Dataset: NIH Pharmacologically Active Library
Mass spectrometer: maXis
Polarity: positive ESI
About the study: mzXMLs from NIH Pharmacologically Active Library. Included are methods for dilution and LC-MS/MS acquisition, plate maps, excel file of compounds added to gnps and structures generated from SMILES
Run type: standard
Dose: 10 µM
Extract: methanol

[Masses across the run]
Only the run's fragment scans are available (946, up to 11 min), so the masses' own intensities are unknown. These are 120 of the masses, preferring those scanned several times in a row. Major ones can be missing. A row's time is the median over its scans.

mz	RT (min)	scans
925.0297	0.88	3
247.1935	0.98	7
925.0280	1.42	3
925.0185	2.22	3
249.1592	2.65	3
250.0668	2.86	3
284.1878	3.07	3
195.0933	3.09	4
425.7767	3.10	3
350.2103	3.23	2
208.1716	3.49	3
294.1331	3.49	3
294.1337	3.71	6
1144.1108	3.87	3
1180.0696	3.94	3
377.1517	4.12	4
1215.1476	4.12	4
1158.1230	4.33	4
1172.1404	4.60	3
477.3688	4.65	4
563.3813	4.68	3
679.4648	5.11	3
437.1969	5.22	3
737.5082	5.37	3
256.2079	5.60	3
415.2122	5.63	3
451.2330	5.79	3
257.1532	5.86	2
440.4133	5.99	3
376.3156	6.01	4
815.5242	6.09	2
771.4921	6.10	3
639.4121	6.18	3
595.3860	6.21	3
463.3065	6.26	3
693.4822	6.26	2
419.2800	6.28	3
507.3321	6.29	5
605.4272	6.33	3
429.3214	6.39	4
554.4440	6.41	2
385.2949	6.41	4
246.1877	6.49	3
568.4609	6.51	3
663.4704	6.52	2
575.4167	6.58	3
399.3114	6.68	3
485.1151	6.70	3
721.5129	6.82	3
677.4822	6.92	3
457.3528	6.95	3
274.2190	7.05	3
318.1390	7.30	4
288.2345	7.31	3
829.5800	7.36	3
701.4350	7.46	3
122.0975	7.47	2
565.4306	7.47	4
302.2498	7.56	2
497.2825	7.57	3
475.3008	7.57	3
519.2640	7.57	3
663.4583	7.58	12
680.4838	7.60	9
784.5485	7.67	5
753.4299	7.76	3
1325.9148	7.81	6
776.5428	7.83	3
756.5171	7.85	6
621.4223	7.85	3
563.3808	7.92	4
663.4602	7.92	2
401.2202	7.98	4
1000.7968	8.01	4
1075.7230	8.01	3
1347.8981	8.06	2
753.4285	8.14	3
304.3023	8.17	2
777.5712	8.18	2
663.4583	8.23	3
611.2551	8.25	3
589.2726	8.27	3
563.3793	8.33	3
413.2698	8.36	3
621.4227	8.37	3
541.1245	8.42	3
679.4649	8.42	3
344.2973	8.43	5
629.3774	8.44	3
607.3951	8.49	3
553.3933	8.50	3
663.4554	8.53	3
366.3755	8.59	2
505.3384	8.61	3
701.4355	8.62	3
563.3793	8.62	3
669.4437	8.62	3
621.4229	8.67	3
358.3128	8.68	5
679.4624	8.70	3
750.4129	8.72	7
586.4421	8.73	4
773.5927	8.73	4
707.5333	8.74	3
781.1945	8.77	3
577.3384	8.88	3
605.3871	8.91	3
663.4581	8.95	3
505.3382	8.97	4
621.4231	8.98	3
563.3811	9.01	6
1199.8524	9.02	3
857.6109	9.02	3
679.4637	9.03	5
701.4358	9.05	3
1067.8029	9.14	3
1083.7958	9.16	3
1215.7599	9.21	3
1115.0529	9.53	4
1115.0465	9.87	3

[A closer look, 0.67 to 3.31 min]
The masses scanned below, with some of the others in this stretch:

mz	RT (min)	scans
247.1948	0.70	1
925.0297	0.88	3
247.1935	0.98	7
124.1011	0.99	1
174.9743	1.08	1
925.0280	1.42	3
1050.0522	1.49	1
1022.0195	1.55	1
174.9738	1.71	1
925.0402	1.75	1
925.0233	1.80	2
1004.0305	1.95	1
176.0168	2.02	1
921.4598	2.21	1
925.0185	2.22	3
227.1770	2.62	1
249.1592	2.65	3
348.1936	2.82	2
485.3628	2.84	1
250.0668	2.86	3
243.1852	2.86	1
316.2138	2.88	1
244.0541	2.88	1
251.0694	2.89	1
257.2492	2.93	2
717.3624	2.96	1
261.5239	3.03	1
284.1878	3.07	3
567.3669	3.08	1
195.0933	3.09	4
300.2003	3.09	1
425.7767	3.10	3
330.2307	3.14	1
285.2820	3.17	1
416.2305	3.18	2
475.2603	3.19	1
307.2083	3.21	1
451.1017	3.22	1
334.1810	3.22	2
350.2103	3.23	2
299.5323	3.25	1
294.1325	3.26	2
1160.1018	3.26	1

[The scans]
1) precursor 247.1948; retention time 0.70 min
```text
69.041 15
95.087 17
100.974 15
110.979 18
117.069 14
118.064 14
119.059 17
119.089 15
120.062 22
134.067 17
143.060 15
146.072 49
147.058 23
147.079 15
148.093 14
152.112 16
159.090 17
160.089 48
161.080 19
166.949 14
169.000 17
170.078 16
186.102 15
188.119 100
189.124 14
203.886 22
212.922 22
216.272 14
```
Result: [M+H]+ of C14H22N4; best candidate, uncertain: Quinelorane, CCCN1CCCC2Cc3nc(N)ncc3CC21. Some main peaks are unassigned, so the spectrum may be mixed.

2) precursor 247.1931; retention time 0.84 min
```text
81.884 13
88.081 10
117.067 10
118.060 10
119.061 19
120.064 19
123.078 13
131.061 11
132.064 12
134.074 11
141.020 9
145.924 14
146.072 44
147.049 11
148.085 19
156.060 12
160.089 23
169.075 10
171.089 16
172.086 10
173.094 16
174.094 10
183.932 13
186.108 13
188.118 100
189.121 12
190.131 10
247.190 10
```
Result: [M+H]+ of C14H22N4; best candidate, uncertain: Quinelorane, CCCN1CCCC2Cc3nc(N)ncc3CC21. (p = 0.58). Class: Diazines.
Possible structures for C14H22N4 [M+H]+ (probability):
- Quinelorane, CCCN1CCCC2Cc3nc(N)ncc3CC21 (58%)
- CCCN1CCCC2Cc3cnc(N)nc3CC21 (6%)
- something else (36%)
Assigned peaks:
- m/z 119.061 C7H7N2+ (loss of C7H16N2)
- m/z 131.061 C8H7N2+ (loss of C6H16N2)
- m/z 146.072 C8H8N3+ (loss of C6H15N)
- m/z 148.085 C8H10N3+ (loss of C6H13N)
- m/z 188.118 C11H14N3+ (loss of C3H9N)
- m/z 190.131 C11H16N3+ (loss of C3H7N)
- m/z 247.190 C14H23N4+ precursor

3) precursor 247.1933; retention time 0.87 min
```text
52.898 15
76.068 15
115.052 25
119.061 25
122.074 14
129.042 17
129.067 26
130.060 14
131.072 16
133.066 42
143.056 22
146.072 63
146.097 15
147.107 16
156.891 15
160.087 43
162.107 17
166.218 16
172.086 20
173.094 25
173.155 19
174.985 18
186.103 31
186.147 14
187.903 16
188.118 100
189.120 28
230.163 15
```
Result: [M+H]+ of C14H22N4; best candidate, uncertain: Quinelorane, CCCN1CCCC2Cc3nc(N)ncc3CC21. Some main peaks are unassigned, so the spectrum may be mixed.

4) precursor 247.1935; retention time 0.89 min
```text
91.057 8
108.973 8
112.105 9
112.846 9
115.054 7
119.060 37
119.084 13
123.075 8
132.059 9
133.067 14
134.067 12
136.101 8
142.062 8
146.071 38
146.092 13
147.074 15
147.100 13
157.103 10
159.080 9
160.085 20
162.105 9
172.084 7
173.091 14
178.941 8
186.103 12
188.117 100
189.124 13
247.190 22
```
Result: [M+H]+ of C14H22N4; best candidate, uncertain: Quinelorane, CCCN1CCCC2Cc3nc(N)ncc3CC21. (p = 0.58). Class: Diazines.
Possible structures for C14H22N4 [M+H]+ (probability):
- Quinelorane, CCCN1CCCC2Cc3nc(N)ncc3CC21 (58%)
- CCCN1CCCC2Cc3cnc(N)nc3CC21 (6%)
- something else (36%)
Assigned peaks:
- m/z 115.054 C9H7+ (loss of C5H16N4)
- m/z 119.060 C7H7N2+ (loss of C7H16N2)
- m/z 119.084 C9H11+ (loss of C5H12N4)
- m/z 146.071 C8H8N3+ (loss of C6H15N)
- m/z 160.085 C9H10N3+ (loss of C5H13N)
- m/z 188.117 C11H14N3+ (loss of C3H9N)
- m/z 247.190 C14H23N4+ precursor

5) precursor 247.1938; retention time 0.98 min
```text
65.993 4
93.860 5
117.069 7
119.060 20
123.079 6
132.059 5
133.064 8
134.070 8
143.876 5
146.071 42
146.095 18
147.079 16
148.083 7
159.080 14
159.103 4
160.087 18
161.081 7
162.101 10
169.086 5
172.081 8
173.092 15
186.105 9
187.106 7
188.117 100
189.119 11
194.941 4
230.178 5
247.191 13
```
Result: [M+H]+ of C14H22N4; best candidate, uncertain: Quinelorane, CCCN1CCCC2Cc3nc(N)ncc3CC21. (p = 0.58). Class: Diazines.
Possible structures for C14H22N4 [M+H]+ (probability):
- Quinelorane, CCCN1CCCC2Cc3nc(N)ncc3CC21 (58%)
- CCCN1CCCC2Cc3cnc(N)nc3CC21 (7%)
- something else (35%)
Assigned peaks:
- m/z 117.069 C9H9+ (loss of C5H14N4)
- m/z 119.060 C7H7N2+ (loss of C7H16N2)
- m/z 134.070 C7H8N3+ (loss of C7H15N)
- m/z 146.071 C8H8N3+ (loss of C6H15N)
- m/z 146.095 C10H12N+ (loss of C4H11N3)
- m/z 160.087 C9H10N3+ (loss of C5H13N)
- m/z 161.081 C8H9N4+ (loss of C6H14)
- m/z 162.101 C9H12N3+ (loss of C5H11N)
- m/z 188.117 C11H14N3+ (loss of C3H9N)
- m/z 247.191 C14H23N4+ precursor

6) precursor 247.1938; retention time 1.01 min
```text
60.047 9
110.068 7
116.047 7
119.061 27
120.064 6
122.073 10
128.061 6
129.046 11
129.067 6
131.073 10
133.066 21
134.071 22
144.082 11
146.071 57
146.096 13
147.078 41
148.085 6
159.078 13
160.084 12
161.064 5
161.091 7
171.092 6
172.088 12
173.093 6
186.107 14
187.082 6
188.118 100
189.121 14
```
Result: [M+H]+ of C14H22N4; best candidate, uncertain: Quinelorane, CCCN1CCCC2Cc3nc(N)ncc3CC21. (p = 0.58). Class: Diazines.
Possible structures for C14H22N4 [M+H]+ (probability):
- Quinelorane, CCCN1CCCC2Cc3nc(N)ncc3CC21 (58%)
- CCCN1CCCC2Cc3cnc(N)nc3CC21 (6%)
- something else (36%)
Assigned peaks:
- m/z 116.047 C8H6N+ (loss of C6H17N3)
- m/z 119.061 C7H7N2+ (loss of C7H16N2)
- m/z 129.046 C8H5N2+
- m/z 134.071 C7H8N3+ (loss of C7H15N)
- m/z 144.082 C10H10N+ (loss of C4H13N3)
- m/z 146.071 C8H8N3+ (loss of C6H15N)
- m/z 146.096 C10H12N+ (loss of C4H11N3)
- m/z 148.085 C8H10N3+ (loss of C6H13N)
- m/z 188.118 C11H14N3+ (loss of C3H9N)

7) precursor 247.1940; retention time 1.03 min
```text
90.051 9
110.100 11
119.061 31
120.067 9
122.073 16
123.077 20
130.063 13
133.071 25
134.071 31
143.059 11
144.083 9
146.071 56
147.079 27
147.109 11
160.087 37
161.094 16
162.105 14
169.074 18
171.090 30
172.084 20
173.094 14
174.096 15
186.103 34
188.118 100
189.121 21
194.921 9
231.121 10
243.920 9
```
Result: [M+H]+ of C14H22N4; best candidate, uncertain: Quinelorane, CCCN1CCCC2Cc3nc(N)ncc3CC21. (p = 0.58). Class: Diazines.
Possible structures for C14H22N4 [M+H]+ (probability):
- Quinelorane, CCCN1CCCC2Cc3nc(N)ncc3CC21 (58%)
- CCCN1CCCC2Cc3cnc(N)nc3CC21 (20%)
- something else (22%)
Assigned peaks:
- m/z 119.061 C7H7N2+ (loss of C7H16N2)
- m/z 134.071 C7H8N3+ (loss of C7H15N)
- m/z 146.071 C8H8N3+ (loss of C6H15N)
- m/z 160.087 C9H10N3+ (loss of C5H13N)
- m/z 188.118 C11H14N3+ (loss of C3H9N)

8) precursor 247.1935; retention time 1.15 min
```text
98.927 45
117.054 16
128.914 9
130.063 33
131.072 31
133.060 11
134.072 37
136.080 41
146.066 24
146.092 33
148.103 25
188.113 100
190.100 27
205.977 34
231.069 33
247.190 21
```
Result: Tentative composition C14H23N4+. Some main peaks are unassigned, so the spectrum may be mixed.

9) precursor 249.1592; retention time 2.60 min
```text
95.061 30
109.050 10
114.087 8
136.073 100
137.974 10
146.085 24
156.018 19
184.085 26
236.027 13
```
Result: Tentative composition C12H22N2NaO2+. This scan alone may not settle the call. (p = 0.88).
Assigned peaks:
- m/z 95.061 C5H7N2+ (loss of C7H15NaO2)
- m/z 136.073 C6H11NNaO+ (loss of C6H11NO)

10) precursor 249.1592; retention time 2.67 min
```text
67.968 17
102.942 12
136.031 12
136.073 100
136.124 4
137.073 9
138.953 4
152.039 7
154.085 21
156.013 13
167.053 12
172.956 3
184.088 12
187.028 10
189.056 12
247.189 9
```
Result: The ion is C12H22N2NaO2+. This scan alone may not settle the call. (p = 0.95).
Assigned peaks:
- m/z 136.073 C6H11NNaO+ (loss of C6H11NO)

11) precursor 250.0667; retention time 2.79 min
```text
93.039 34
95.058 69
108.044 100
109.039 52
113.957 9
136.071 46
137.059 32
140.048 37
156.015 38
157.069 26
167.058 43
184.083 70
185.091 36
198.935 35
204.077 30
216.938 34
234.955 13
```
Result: [M+H]+ of C11H11N3O2S, probably Sulfapyridine, Nc1ccc(S(=O)(=O)Nc2ccccn2)cc1.

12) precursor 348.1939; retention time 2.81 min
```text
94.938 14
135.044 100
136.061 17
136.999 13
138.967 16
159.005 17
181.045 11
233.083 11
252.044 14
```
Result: [M+H]+ of C18H25N3O4, probably molracetam, COc1ccc(C(=O)N2CCN(CC(=O)N3CCOCC3)CC2)cc1. (p = 0.84).
Possible structures for C18H25N3O4 [M+H]+ (probability):
- molracetam, COc1ccc(C(=O)N2CCN(CC(=O)N3CCOCC3)CC2)cc1 (84%)
- something else (16%)
Assigned peaks:
- m/z 135.044 C8H7O2+ methylenedioxybenzyl or methoxybenzoyl
- m/z 136.061 C4H10NO4+

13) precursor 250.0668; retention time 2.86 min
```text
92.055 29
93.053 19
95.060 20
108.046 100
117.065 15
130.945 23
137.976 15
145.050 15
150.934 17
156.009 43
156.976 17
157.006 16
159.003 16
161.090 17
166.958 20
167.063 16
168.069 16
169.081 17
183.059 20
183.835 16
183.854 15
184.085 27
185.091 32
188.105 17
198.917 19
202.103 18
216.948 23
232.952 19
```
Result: [M+H]+ of C11H11N3O2S; best candidate, uncertain: Sulfapyridine, Nc1ccc(S(=O)(=O)Nc2ccccn2)cc1. Some main peaks are unassigned, so the spectrum may be mixed.

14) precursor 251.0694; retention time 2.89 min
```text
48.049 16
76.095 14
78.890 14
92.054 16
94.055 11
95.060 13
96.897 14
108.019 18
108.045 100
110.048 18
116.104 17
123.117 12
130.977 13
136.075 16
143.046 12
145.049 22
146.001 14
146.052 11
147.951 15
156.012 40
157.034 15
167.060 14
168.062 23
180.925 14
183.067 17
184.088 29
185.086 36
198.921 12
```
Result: [M+H]+ of C11H11N3O2S; probably Sulfapyridine, Nc1ccc(S(=O)(=O)Nc2ccccn2)cc1 or a near isomer. What was isolated is the M+1 isotope of that ion. (p = 0.73)

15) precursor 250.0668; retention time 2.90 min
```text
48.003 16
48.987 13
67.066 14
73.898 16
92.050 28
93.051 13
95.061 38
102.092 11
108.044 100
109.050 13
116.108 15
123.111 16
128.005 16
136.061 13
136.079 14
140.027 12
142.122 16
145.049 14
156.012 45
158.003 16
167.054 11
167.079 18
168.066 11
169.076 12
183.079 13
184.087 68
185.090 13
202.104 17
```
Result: [M+H]+ of C11H11N3O2S; best candidate, uncertain: Sulfapyridine, Nc1ccc(S(=O)(=O)Nc2ccccn2)cc1. (p = 0.58). Class: Benzene and substituted derivatives.
Possible structures for C11H11N3O2S [M+H]+ (probability):
- Sulfapyridine, Nc1ccc(S(=O)(=O)Nc2ccccn2)cc1 (58%)
- something else (42%)
Assigned peaks:
- m/z 92.050 C6H6N+ (loss of C5H6N2O2S)
- m/z 95.061 C5H7N2+ (loss of C6H5NO2S)
- m/z 108.044 C6H6NO+ (loss of C5H6N2OS)
- m/z 140.027 C5H6N3S+ (loss of C6H6O2)
- m/z 156.012 C6H6NO2S+ (loss of C5H6N2)
- m/z 158.003 C4H4N3O2S+ (loss of C7H8)
- m/z 167.054 C9H11OS+ (loss of C2HN3O)
- m/z 169.076 C11H9N2+ (loss of H3NO2S)
- m/z 184.087 C11H10N3+ (loss of H2O2S)

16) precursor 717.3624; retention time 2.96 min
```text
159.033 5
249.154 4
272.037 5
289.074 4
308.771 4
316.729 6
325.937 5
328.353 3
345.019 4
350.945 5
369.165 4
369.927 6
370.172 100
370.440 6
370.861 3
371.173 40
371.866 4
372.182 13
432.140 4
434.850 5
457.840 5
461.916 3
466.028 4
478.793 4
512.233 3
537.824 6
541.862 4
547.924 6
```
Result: [2M+Na]+ of C18H25N3O4; best candidate, uncertain: molracetam, COc1ccc(C(=O)N2CCN(CC(=O)N3CCOCC3)CC2)cc1. Another ion of the same compound would help confirm this. (p = 0.60)

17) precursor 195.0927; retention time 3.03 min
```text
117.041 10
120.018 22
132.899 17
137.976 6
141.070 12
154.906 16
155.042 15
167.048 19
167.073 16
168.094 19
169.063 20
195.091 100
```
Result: Tentative composition C13H11N2+. This scan alone may not settle the call.

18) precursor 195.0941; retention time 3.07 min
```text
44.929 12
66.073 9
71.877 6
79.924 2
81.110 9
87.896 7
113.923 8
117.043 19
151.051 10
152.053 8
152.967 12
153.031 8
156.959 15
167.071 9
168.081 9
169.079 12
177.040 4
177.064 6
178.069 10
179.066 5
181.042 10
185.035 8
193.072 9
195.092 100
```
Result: Tentative composition C13H11N2+. This scan alone may not settle the call.

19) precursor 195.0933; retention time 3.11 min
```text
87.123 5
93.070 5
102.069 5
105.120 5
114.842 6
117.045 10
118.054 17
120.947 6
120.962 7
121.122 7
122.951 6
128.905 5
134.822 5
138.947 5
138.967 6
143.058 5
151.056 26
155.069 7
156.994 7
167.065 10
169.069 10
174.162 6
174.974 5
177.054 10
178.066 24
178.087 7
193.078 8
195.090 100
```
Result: Tentative composition C13H11N2+. This scan alone may not settle the call.

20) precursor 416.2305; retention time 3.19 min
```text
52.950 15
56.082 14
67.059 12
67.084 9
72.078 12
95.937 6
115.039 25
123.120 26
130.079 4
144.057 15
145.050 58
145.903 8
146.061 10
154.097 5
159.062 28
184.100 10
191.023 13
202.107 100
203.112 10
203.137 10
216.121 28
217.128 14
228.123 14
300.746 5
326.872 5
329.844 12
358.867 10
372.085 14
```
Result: C20H34NO8+; most likely C20H33NO8 as [M+H]+. No structure assigned. This scan alone may not settle the call. (p = 0.90).
Possible structures for C20H33NO8 [M+H]+ (probability):
- COC(=O)CCC(=O)OCCN1C(C)(C)CC(OC(=O)CCC(=O)O)CC1(C)C (in silico) (14%)
- something else (86%)
Assigned peaks:
- m/z 115.039 C5H7O3+
- m/z 145.050 C6H9O4+
- m/z 146.061 C9H8NO+
- m/z 202.107 C9H16NO4+
- m/z 216.121 C10H18NO4+
- m/z 228.123 C11H18NO4+ (loss of C9H16O4)

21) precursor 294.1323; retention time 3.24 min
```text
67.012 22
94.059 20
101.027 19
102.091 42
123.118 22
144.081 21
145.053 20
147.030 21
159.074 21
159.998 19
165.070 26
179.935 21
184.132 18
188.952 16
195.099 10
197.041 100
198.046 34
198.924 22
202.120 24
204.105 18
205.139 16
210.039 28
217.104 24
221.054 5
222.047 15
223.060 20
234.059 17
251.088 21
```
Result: [M+H]+ of C19H19NS; best candidate, uncertain: pimethixene, CN1CCC(=C2c3ccccc3Sc3ccccc32)CC1. Some main peaks are unassigned, so the spectrum may be mixed.

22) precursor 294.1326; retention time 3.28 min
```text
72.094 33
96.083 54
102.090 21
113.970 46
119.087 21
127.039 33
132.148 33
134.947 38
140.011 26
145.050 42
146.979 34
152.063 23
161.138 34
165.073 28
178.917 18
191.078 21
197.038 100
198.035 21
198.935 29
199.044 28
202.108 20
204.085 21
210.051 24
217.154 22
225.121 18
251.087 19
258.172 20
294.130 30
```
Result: Tentative composition C19H20NS+. Some main peaks are unassigned, so the spectrum may be mixed.

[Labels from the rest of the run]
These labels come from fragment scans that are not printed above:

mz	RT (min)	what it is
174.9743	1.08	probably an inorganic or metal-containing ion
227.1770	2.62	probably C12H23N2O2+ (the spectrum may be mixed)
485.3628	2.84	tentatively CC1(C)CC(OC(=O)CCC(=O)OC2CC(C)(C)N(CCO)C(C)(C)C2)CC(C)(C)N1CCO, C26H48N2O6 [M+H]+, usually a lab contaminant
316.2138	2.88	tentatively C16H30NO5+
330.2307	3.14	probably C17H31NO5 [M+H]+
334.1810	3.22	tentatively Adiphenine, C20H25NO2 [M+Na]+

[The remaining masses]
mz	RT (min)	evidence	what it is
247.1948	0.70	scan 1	tentatively Quinelorane, C14H22N4 [M+H]+ (the spectrum may be mixed)
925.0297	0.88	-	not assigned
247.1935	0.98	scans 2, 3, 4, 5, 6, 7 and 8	tentatively Quinelorane, C14H22N4 [M+H]+
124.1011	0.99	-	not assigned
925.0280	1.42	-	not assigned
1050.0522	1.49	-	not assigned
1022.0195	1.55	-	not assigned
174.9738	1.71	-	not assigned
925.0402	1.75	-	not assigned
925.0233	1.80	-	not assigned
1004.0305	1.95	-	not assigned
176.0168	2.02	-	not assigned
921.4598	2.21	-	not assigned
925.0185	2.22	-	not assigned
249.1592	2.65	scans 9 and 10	tentatively C12H22N2NaO2+
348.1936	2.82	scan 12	likely molracetam, C18H25N3O4 [M+H]+
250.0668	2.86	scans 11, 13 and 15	likely Sulfapyridine, C11H11N3O2S [M+H]+, often an added standard
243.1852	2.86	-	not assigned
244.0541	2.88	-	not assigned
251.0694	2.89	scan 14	perhaps an isotope peak of C11H12N3O2S+
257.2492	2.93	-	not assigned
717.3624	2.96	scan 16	tentatively molracetam, C18H25N3O4 [2M+Na]+
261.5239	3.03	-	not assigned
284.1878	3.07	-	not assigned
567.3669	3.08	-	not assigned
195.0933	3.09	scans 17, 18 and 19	tentatively C13H11N2+
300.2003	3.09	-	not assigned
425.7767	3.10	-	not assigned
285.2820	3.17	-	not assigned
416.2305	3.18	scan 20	probably C20H33NO8 [M+H]+
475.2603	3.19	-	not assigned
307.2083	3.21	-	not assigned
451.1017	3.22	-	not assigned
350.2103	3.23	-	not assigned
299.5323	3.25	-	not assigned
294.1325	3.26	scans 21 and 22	tentatively pimethixene, C19H19NS [M+H]+ (the spectrum may be mixed)
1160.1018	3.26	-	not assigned